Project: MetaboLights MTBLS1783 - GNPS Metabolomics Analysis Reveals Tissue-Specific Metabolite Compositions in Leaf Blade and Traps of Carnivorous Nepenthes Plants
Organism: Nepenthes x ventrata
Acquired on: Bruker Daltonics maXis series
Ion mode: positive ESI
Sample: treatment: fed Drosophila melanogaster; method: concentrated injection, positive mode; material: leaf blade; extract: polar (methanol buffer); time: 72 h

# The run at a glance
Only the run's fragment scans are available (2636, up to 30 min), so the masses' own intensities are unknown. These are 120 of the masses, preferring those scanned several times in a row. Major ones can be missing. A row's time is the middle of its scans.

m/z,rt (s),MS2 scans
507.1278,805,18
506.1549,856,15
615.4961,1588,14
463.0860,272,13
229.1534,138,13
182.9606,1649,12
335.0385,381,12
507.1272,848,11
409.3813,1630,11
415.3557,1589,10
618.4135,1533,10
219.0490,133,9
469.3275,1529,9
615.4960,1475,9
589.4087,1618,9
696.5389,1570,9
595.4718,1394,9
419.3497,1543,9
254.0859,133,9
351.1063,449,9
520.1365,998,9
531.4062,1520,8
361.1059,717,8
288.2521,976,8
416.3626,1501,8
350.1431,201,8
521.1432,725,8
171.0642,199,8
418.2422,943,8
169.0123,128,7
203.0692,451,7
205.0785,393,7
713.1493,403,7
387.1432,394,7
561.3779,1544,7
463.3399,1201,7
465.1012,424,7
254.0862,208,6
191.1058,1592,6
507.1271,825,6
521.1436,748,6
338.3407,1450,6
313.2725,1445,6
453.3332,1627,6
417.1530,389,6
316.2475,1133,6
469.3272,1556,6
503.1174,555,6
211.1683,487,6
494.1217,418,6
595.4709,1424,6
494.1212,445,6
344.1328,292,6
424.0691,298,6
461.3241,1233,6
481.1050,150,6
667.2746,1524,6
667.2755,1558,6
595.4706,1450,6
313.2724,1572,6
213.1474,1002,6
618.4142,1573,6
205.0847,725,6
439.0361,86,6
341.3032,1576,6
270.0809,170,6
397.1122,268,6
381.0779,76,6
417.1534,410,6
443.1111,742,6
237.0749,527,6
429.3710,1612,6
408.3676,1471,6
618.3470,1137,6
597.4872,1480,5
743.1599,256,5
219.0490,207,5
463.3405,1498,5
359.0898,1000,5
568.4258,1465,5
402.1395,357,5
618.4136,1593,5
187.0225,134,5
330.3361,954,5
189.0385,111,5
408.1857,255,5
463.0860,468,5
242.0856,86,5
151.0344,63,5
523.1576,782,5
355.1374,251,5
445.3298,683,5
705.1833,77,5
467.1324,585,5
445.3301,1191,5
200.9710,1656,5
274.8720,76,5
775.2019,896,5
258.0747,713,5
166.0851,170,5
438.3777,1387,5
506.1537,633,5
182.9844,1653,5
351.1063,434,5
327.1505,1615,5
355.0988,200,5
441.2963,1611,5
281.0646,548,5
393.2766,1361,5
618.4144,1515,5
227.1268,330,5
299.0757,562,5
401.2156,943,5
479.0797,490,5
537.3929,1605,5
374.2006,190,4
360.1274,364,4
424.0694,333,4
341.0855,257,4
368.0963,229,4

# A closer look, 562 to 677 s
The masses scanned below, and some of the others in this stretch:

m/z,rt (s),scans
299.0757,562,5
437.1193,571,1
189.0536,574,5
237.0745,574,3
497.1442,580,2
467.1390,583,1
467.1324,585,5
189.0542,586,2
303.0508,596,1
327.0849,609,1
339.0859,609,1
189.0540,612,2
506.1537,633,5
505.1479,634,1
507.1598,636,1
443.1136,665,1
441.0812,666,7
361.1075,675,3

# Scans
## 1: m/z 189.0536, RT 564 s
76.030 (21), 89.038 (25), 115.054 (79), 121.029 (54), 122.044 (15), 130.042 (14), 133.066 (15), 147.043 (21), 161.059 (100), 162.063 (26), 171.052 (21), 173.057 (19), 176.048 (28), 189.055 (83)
Tentatively Plumbagin, CC1=CC(=O)c2c(O)cccc2C1=O (C11H8O3, [M+H]+). (p = 0.55). Likely class: Naphthalenes. This scan alone may not settle the call.
Peaks:
- 76.030: C6H4+•
- 89.038: C7H5+ (C4H4O3 lost)
- 115.054: C9H7+ (C2H2O3 lost)
- 121.029: C7H5O2+ (C4H4O lost)
- 130.042: C9H6O+•
- 147.043: C9H7O2+ (C2H2O lost)
- 161.059: C10H9O2+ (CO lost)
- 189.055: C11H9O3+ precursor
Chance of each structure for C11H8O3 [M+H]+:
- Plumbagin, CC1=CC(=O)c2c(O)cccc2C1=O 55%
- Isoplumbagin, CC1=CC(=O)c2cccc(O)c2C1=O 6%
- none of these 39%

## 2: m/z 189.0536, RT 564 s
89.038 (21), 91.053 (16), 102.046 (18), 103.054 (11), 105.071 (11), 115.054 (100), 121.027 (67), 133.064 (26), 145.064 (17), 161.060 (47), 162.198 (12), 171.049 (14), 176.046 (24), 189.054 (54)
Tentatively Plumbagin, CC1=CC(=O)c2c(O)cccc2C1=O (C11H8O3, [M+H]+). (p = 0.55). Likely class: Naphthalenes. This scan alone may not settle the call.
Peaks:
- 89.038: C7H5+ (C4H4O3 lost)
- 102.046: C8H6+•
- 103.054: C8H7+ (C3H2O3 lost)
- 115.054: C9H7+ (C2H2O3 lost)
- 121.027: C7H5O2+ (C4H4O lost)
- 133.064: C9H9O+ (C2O2 lost)
- 145.064: C10H9O+ (CO2 lost)
- 176.046: C10H8O3+•
- 189.054: C11H9O3+ precursor
Chance of each structure for C11H8O3 [M+H]+:
- Plumbagin, CC1=CC(=O)c2c(O)cccc2C1=O 55%
- Isoplumbagin, CC1=CC(=O)c2cccc(O)c2C1=O 6%
- none of these 39%

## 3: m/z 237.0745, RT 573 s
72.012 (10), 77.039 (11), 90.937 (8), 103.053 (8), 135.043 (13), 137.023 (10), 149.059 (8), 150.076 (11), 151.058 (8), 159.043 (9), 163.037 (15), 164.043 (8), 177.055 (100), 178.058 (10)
Likely formula C12H12O5 ([M+H]+, ion C12H13O5+). This scan alone may not settle the call. (p = 0.90).
Peaks:
- 77.039: C6H5+ (C6H8O5 lost)
- 137.023: C7H5O3+ (C5H8O2 lost)
- 149.059: C9H9O2+ (C3H4O3 lost)
- 159.043: C10H7O2+ (C2H6O3 lost)
- 177.055: C10H9O3+ (C2H4O2 lost)

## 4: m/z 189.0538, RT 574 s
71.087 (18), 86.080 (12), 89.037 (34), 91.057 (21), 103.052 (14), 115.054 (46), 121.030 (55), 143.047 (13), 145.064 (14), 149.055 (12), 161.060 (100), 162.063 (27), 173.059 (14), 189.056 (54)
Losses from the precursor: CO to 161.060, CO2 to 145.064, C2H2O3 to 115.054. Low-mass fragments fit 115.054 C9H7+.

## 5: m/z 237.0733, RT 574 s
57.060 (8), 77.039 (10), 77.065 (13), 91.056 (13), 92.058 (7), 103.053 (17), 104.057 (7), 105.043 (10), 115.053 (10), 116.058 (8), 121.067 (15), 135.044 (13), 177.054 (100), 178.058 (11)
Losses from the precursor: C2H4O2 to 177.054. Low-mass fragments fit 115.053 C9H7+, 77.039 C6H5+.

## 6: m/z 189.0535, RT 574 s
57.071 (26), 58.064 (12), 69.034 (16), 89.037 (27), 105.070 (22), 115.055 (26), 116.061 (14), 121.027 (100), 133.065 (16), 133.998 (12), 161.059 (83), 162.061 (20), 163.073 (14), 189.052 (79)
Losses from the precursor: CO to 161.059, C2H2O3 to 115.055. Low-mass fragments fit 105.070 C8H9+.

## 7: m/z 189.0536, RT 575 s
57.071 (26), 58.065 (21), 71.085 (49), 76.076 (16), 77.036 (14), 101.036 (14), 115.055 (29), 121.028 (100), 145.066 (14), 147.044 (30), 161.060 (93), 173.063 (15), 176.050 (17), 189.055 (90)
Composition C11H9O3+; not identified further.

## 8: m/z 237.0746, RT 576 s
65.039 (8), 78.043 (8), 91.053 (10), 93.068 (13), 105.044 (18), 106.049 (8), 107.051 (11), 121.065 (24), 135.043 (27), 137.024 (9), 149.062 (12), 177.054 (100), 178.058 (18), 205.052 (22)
Likely formula C12H12O5 ([M+H]+, ion C12H13O5+). This scan alone may not settle the call. (p = 0.91).
Peaks:
- 65.039: C5H5+ (C7H8O5 lost)
- 121.065: C8H9O+ (C4H4O4 lost)
- 137.024: C7H5O3+ (C5H8O2 lost)
- 177.054: C10H9O3+ (C2H4O2 lost)

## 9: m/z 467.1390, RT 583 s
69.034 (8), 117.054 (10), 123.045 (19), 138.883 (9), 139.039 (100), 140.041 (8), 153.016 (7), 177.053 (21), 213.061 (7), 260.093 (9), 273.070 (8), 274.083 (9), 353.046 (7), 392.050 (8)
Low-mass fragments fit 139.039 C7H7O3+, 117.054 C5H9O3+.

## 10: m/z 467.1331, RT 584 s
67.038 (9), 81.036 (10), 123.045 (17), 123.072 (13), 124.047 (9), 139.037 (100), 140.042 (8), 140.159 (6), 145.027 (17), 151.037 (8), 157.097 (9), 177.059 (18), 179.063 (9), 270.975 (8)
Best ion formula, uncertain: C25H23O9+. This scan alone may not settle the call. Much of the strong signal is not assigned to this ion.

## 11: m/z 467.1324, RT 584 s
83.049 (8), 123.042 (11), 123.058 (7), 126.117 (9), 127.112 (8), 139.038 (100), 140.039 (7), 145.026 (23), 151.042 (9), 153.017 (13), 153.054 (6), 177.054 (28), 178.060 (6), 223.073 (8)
Best ion formula, uncertain: C25H23O9+. This scan alone may not settle the call.

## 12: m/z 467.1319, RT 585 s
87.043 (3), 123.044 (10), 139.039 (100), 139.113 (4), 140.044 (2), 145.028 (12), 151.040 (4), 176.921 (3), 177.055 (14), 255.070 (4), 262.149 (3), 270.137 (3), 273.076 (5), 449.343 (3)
Best ion formula, uncertain: C25H23O9+. This scan alone may not settle the call. (p = 0.79).
Peaks:
- 123.044: C7H7O2+
- 139.039: C7H7O3+
- 145.028: C9H5O2+

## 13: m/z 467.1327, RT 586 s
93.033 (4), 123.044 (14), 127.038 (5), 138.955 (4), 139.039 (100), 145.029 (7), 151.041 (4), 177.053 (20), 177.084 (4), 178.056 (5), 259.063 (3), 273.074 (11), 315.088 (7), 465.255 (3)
[M+H]+ of C25H22O9, probably COc1cc(C=CC(=O)OC2Cc3c(O)cc(O)cc3OC2c2ccc(O)c(O)c2)ccc1O. (p = 0.73).
Peaks:
- 93.033: C6H5O+
- 123.044: C7H7O2+ (piece *c1ccc(O)c(OC)c1)
- 127.038: C6H7O3+
- 139.039: C7H7O3+
- 177.053: C10H9O3+ feruloyl acylium
Chance of each structure for C25H22O9 [M+H]+:
- COc1cc(C=CC(=O)OC2Cc3c(O)cc(O)cc3OC2c2ccc(O)c(O)c2)ccc1O 73%
- none of these 27%

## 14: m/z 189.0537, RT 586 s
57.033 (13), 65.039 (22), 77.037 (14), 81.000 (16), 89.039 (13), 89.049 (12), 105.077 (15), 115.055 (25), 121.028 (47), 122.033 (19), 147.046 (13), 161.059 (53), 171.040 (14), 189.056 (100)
Losses from the precursor: CO to 161.059. Low-mass fragments fit 89.039 C7H5+, 65.039 C5H5+, 57.033 C3H5O+.

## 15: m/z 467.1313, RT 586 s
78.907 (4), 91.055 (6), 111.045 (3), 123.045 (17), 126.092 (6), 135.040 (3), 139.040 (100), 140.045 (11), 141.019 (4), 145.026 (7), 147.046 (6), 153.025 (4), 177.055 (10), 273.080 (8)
Best ion formula, uncertain: C25H23O9+. This scan alone may not settle the call. (p = 0.79).
Peaks:
- 123.045: C7H7O2+
- 139.040: C7H7O3+
- 177.055: C10H9O3+

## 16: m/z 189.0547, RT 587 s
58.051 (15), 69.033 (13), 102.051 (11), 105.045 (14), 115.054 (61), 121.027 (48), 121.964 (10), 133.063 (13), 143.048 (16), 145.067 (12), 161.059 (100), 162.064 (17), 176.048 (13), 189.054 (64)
Composition C11H9O3+; not identified further. This scan alone may not settle the call. (p = 0.98).
Peaks:
- 69.033: C4H5O+ (C7H4O2 lost)
- 115.054: C9H7+ (C2H2O3 lost)
- 121.027: C7H5O2+ (C4H4O lost)
- 143.048: C10H7O+ (CH2O2 lost)
- 161.059: C10H9O2+ (CO lost)
- 189.054: C11H9O3+ precursor
Chance of each structure for C11H8O3 [M+H]+:
- Plumbagin, CC1=CC(=O)c2c(O)cccc2C1=O 23%
- 6-hydroxy-2-methyl-1,4-naphthoquinone, CC1=CC(=O)c2cc(O)ccc2C1=O 6%
- Not named, CC1=C(O)C(=O)c2ccccc2C1=O 5%
- Isoplumbagin, CC1=CC(=O)c2cccc(O)c2C1=O 4%
- none of these 62%

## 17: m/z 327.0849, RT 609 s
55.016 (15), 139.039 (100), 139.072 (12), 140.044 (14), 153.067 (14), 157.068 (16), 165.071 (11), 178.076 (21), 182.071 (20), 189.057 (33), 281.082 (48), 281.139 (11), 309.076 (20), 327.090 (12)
Composition C18H15O6+; not identified further.

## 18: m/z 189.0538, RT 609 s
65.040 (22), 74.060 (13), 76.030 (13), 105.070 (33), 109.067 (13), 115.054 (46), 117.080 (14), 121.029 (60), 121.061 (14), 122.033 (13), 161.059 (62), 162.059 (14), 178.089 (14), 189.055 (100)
Likely formula C11H8O3 ([M+H]+, ion C11H9O3+). (p = 0.79).
Peaks:
- 76.030: C6H4+•
- 105.070: C8H9+ (C3O3 lost)
- 115.054: C9H7+ (C2H2O3 lost)
- 121.029: C7H5O2+ (C4H4O lost)
- 161.059: C10H9O2+ (CO lost)
- 189.055: C11H9O3+ precursor
Chance of each structure for C11H8O3 [M+H]+:
- Plumbagin, CC1=CC(=O)c2c(O)cccc2C1=O 26%
- Isoplumbagin, CC1=CC(=O)c2cccc(O)c2C1=O 9%
- 6-hydroxy-2-methyl-1,4-naphthoquinone, CC1=CC(=O)c2cc(O)ccc2C1=O 8%
- none of these 57%

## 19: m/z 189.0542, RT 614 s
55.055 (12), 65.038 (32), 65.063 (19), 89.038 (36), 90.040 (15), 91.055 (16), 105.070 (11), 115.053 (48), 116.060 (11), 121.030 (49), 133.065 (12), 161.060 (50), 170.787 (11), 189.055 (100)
Likely formula C11H8O3 ([M+H]+, ion C11H9O3+). This scan alone may not settle the call. (p = 0.73).
Peaks:
- 65.038: C5H5+ (C6H4O3 lost)
- 89.038: C7H5+ (C4H4O3 lost)
- 91.055: C7H7+ (C4H2O3 lost)
- 105.070: C8H9+ (C3O3 lost)
- 115.053: C9H7+ (C2H2O3 lost)
- 133.065: C9H9O+ (C2O2 lost)
- 161.060: C10H9O2+ (CO lost)
- 189.055: C11H9O3+ precursor
Chance of each structure for C11H8O3 [M+H]+:
- Plumbagin, CC1=CC(=O)c2c(O)cccc2C1=O 23%
- Isoplumbagin, CC1=CC(=O)c2cccc(O)c2C1=O 8%
- 6-hydroxy-2-methyl-1,4-naphthoquinone, CC1=CC(=O)c2cc(O)ccc2C1=O 7%
- none of these 62%

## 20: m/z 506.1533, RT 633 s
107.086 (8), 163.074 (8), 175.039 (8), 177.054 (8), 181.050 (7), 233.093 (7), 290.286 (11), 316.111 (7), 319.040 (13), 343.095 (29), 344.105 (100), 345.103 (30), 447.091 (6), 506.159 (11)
Low-mass fragments fit 107.086 C8H11+.

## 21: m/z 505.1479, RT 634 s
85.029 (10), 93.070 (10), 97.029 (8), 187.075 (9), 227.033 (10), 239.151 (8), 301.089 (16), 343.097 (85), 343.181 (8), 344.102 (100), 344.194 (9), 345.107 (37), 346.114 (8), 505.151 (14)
Losses from the precursor: C6H10O5 to 343.097. Low-mass fragments fit 93.070 C7H9+.

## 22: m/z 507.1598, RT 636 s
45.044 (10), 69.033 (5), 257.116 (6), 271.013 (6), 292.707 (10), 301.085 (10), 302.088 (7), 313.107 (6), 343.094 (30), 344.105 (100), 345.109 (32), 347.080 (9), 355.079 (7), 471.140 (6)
Low-mass fragments fit 69.033 C4H5O+. Ranked ion formulas (unconfirmed): C24H31N2O6S2+, score 0.14.

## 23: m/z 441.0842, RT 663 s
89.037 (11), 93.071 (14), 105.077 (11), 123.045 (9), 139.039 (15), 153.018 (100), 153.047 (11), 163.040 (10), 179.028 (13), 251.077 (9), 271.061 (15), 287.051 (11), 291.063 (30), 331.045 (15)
Best ion formula, uncertain: C18H14ClF4N6O+. This scan alone may not settle the call.

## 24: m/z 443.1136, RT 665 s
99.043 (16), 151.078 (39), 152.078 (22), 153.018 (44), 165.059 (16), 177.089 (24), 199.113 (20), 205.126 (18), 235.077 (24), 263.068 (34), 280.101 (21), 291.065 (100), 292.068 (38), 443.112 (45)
Unassigned.

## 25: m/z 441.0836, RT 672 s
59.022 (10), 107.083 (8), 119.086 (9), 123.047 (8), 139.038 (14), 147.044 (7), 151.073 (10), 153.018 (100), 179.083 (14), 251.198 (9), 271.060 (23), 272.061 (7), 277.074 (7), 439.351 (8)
Best ion formula, uncertain: C18H14ClF4N6O+. This scan alone may not settle the call. Much of the strong signal is not assigned to this ion.

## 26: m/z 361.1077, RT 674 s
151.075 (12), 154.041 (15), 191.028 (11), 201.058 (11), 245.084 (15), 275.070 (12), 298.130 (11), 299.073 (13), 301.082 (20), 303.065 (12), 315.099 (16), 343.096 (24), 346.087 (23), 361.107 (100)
Unknown.

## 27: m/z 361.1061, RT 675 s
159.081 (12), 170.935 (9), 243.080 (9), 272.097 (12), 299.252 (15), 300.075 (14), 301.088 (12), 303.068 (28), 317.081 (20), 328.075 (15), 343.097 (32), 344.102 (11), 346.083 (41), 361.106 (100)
Composition C22H17O5+; not identified further. This scan alone may not settle the call.

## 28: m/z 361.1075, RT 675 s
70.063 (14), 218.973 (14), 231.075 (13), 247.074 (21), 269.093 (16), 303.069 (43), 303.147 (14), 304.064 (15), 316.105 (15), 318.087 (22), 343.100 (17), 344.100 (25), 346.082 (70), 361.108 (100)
No annotation.

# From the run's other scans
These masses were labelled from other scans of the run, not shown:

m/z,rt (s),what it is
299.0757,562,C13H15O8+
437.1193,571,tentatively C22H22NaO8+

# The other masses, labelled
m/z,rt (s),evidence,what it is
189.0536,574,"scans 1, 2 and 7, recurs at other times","tentatively Plumbagin, C11H8O3 [M+H]+ (perhaps background, or a peak's tail)"
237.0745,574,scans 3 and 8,probably C12H12O5 [M+H]+
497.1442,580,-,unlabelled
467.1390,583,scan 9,unlabelled
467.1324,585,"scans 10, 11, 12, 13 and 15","likely COc1cc(C=CC(=O)OC2Cc3c(O)cc(O)cc3OC2c2ccc(O)c(O)c2)ccc1O, C25H22O9 [M+H]+"
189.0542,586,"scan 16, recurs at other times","probably C11H9O3+ (perhaps background, or a peak's tail)"
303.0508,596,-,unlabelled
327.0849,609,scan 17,probably C18H15O6+
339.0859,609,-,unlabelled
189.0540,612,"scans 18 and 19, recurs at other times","probably C11H8O3 [M+H]+ (perhaps background, or a peak's tail)"
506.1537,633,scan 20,unlabelled
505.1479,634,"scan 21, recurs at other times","unlabelled (perhaps background, or a peak's tail)"
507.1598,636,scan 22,unlabelled
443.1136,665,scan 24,unlabelled
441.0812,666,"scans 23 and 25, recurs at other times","tentatively C18H14ClF4N6O+ (perhaps background, or a peak's tail)"
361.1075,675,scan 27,probably C22H17O5+